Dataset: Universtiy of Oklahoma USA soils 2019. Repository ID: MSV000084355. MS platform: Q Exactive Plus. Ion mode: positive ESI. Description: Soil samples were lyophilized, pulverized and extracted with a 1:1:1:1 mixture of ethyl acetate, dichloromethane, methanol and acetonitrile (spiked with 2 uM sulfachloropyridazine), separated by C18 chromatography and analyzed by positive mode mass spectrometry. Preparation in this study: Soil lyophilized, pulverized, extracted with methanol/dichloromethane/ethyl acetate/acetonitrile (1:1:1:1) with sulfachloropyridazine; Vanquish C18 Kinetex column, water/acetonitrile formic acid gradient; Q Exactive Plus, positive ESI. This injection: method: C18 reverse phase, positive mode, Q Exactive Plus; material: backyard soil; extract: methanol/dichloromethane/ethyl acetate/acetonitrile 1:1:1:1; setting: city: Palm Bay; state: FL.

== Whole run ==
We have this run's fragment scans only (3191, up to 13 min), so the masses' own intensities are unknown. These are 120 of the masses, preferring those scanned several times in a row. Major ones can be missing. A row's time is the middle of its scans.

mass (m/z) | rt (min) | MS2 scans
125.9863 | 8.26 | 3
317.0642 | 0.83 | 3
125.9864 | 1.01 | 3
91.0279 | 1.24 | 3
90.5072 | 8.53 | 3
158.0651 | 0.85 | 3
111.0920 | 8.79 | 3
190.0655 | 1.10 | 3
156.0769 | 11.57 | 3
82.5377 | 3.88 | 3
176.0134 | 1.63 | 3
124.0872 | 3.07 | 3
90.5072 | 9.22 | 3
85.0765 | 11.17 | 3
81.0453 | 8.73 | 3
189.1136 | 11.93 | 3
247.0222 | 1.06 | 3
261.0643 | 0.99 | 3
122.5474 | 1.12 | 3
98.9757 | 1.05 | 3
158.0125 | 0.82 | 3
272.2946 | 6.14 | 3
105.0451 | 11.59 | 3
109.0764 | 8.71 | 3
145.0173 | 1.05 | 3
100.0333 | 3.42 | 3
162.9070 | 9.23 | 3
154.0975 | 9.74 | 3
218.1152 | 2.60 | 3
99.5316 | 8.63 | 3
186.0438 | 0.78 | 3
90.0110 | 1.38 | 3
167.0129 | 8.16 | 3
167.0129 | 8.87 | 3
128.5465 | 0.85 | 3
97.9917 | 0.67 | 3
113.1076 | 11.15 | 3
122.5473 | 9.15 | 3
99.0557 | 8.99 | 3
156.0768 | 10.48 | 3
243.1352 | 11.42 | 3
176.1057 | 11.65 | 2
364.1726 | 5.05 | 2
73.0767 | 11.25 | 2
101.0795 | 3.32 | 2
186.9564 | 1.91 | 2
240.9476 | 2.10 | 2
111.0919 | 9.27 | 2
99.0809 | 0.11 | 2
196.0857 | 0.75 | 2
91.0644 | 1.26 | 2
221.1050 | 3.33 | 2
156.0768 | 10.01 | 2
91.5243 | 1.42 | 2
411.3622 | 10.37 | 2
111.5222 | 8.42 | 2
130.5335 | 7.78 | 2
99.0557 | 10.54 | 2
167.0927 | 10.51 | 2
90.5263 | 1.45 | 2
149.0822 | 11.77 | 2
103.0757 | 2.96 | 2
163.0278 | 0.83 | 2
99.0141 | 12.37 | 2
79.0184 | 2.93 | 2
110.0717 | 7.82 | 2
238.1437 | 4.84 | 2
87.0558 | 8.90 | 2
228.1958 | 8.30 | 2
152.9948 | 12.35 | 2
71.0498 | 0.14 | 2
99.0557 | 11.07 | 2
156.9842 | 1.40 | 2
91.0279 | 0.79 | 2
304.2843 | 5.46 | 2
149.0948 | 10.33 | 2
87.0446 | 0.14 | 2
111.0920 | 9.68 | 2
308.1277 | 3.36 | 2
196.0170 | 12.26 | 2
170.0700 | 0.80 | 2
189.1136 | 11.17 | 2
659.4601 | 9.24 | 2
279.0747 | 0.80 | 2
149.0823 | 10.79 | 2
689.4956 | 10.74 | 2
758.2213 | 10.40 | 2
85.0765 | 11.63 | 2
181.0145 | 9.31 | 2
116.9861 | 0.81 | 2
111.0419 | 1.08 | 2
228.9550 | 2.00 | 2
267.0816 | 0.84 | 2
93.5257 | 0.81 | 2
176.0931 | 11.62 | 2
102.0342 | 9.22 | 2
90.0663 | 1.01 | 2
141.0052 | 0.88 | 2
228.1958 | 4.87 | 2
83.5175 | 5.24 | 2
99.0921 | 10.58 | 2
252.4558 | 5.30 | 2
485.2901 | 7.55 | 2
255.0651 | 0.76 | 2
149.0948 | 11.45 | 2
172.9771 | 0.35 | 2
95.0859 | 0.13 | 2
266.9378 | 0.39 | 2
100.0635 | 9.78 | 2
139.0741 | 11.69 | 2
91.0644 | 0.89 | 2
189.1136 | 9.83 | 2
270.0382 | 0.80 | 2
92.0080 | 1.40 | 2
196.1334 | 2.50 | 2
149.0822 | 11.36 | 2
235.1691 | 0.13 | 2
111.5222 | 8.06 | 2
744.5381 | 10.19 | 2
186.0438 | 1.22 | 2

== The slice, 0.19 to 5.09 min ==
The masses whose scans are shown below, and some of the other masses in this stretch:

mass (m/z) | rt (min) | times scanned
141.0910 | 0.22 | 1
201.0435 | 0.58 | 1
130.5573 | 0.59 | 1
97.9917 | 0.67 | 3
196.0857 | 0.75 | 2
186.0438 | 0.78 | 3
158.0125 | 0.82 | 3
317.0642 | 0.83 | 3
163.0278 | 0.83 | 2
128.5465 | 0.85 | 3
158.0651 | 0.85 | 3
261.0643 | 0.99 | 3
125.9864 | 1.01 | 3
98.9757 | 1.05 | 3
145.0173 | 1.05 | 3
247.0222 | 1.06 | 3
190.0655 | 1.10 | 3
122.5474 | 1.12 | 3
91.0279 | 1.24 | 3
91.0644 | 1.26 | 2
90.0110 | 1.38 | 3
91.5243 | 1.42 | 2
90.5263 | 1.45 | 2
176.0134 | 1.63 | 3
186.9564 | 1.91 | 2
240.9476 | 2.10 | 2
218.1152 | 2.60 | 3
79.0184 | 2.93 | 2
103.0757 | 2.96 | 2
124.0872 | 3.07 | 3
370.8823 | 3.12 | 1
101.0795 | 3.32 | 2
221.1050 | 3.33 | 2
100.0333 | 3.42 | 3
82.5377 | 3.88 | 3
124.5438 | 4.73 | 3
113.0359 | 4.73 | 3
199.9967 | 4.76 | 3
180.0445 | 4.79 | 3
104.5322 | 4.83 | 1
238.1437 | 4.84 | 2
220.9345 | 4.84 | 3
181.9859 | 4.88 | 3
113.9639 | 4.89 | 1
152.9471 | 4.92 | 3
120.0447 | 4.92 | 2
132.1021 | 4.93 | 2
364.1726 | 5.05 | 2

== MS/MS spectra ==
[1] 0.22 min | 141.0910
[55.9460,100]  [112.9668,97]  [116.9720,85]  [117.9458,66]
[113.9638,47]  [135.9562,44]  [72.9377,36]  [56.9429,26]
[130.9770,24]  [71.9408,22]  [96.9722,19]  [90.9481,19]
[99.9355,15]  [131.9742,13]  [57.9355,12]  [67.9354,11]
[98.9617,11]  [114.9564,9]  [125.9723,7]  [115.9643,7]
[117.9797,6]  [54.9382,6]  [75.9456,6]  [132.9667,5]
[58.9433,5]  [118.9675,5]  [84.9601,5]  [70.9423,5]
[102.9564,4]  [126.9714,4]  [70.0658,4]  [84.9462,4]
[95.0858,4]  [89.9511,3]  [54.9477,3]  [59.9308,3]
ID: Best ion formula, uncertain: C8H13O2+. Some main peaks are unassigned, so the spectrum may be mixed.

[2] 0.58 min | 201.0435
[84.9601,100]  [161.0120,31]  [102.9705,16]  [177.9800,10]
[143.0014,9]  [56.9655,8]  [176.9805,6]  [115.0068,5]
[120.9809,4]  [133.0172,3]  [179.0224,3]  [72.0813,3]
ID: Probably not a sample metabolite as such: calcium adduct ion, CaC7H13O4+.

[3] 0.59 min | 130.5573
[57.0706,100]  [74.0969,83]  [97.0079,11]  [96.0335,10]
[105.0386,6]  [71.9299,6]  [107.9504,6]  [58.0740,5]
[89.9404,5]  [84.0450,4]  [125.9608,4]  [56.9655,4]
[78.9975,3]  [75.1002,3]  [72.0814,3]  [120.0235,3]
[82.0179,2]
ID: Formula: undetermined. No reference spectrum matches.

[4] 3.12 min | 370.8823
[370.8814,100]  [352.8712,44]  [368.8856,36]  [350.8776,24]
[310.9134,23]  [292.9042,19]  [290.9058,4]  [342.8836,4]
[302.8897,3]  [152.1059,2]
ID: Likely inorganic or metal-containing ion.

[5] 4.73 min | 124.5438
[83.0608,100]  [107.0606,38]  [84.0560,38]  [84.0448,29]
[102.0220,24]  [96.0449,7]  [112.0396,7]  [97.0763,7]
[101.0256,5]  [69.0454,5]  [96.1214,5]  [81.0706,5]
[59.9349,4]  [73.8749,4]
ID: Formula: undetermined. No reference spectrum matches.

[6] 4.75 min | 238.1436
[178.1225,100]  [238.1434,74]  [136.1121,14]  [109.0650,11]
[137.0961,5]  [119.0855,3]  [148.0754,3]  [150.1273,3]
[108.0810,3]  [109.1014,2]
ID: Likely formula C13H19NO3 ([M+H]+, ion C13H20NO3+). Class: Azoles.
Annotated peaks:
  m/z 109.0650 C7H9O+
  m/z 136.1121 C9H14N+
  m/z 137.0961 C9H13O+
  m/z 178.1225 C11H16NO+ (C2H4O2 lost)
  m/z 238.1434 precursor

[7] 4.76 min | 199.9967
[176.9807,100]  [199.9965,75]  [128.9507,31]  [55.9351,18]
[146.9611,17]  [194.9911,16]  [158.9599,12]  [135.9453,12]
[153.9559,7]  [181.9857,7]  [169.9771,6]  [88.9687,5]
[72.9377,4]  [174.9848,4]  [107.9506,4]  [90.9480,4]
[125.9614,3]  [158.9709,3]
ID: Likely inorganic or metal-containing ion.

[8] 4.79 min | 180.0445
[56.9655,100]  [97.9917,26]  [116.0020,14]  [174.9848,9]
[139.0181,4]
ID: Probably not a sample metabolite as such: calcium adduct ion, CaC6H10N3O+.

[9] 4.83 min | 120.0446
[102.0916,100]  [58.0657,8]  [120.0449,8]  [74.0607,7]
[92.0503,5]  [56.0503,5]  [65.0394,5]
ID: Best ion formula, uncertain: C7H6NO+. The call may need more than this one scan.

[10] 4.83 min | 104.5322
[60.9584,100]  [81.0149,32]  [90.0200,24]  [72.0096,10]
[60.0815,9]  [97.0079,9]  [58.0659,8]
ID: Formula: undetermined. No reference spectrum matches.

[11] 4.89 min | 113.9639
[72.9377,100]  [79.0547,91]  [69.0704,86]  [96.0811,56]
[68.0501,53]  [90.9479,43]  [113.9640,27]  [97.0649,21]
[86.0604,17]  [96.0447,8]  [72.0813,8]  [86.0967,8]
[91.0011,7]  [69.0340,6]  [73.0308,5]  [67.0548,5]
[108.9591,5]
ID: Probably not a sample metabolite as such: iron adduct ion, FeC2H4NO+.

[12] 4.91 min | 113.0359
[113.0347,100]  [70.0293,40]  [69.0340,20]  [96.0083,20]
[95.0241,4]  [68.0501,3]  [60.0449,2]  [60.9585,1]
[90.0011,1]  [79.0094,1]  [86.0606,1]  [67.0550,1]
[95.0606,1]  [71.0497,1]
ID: [M+H]+ of C4H4N2O2; best candidate, uncertain: Uracil, O=c1cc[nH]c(=O)[nH]1.
Annotated peaks:
  m/z 70.0293 C3H4NO+ (HNCO lost)
  m/z 95.0241 C4H3N2O+ (H2O lost)
  m/z 96.0083 C4H2NO2+ (NH3 lost)
  m/z 113.0347 precursor
Possible structures for C4H4N2O2 [M+H]+ (probability):
  Uracil, O=c1cc[nH]c(=O)[nH]1 (52%)
  none of these (48%)

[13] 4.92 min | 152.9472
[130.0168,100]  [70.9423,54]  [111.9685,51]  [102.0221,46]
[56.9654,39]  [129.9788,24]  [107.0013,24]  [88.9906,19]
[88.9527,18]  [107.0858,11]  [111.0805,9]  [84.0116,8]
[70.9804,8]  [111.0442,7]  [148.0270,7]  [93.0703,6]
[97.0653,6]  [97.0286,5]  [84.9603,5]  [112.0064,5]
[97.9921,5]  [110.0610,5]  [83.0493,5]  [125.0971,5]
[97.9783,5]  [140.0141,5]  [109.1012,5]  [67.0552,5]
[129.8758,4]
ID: Formula: undetermined. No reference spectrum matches.

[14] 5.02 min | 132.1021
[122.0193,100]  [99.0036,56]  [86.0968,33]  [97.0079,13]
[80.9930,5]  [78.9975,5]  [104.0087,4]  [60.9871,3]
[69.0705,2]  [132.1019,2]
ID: The ion is C6H14NO2+. Some main peaks are unassigned, so the spectrum may be mixed.

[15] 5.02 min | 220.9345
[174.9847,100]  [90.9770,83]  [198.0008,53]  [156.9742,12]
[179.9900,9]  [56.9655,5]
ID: Likely inorganic or metal-containing ion.

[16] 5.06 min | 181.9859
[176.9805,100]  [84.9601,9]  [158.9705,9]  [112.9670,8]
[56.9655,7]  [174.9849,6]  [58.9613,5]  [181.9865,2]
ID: Likely inorganic or metal-containing ion.

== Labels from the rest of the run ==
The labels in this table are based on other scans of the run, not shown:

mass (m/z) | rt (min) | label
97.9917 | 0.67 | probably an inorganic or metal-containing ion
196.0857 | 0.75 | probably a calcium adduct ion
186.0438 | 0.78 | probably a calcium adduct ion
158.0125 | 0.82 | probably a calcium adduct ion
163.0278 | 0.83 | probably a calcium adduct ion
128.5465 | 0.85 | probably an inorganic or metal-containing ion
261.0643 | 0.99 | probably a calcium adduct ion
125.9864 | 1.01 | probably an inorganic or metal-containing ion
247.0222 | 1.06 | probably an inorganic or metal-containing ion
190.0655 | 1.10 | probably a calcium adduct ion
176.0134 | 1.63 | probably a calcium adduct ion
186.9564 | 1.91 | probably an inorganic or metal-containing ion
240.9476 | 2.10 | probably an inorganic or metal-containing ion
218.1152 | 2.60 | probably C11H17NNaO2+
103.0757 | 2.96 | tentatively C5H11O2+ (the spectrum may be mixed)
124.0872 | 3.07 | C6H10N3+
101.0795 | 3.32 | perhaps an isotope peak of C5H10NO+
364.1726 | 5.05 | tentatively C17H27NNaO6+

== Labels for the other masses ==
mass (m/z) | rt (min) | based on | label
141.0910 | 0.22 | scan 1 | tentatively C8H13O2+ (the spectrum may be mixed)
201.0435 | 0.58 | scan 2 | probably a calcium adduct ion
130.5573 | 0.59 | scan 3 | unknown
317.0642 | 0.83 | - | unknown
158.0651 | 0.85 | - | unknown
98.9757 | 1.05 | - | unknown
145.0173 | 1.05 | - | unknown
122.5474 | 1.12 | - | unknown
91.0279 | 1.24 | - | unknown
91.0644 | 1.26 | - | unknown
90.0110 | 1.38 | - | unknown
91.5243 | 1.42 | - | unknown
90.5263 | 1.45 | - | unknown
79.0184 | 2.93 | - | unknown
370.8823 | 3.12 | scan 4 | probably an inorganic or metal-containing ion
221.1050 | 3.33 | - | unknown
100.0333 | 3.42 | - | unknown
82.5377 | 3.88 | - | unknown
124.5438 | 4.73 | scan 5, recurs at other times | unknown (perhaps background, or a peak's tail)
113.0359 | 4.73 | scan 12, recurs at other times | tentatively Uracil, C4H4N2O2 [M+H]+ (perhaps background, or a peak's tail)
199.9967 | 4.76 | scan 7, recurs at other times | probably an inorganic or metal-containing ion (perhaps background, or a peak's tail)
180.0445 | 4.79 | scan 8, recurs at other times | probably a calcium adduct ion (perhaps background, or a peak's tail)
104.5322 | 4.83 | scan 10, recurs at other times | unknown (perhaps background, or a peak's tail)
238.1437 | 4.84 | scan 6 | probably C13H19NO3 [M+H]+
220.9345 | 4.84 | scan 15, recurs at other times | probably an inorganic or metal-containing ion (perhaps background, or a peak's tail)
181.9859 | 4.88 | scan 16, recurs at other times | probably an inorganic or metal-containing ion (perhaps background, or a peak's tail)
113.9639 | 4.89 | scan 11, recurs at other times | probably an iron adduct ion (perhaps background, or a peak's tail)
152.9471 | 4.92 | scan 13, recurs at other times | unknown (perhaps background, or a peak's tail)
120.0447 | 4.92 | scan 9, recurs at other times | tentatively C7H6NO+ (perhaps background, or a peak's tail)
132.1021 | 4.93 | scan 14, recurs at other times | probably C6H14NO2+ (the spectrum may be mixed) (perhaps background, or a peak's tail)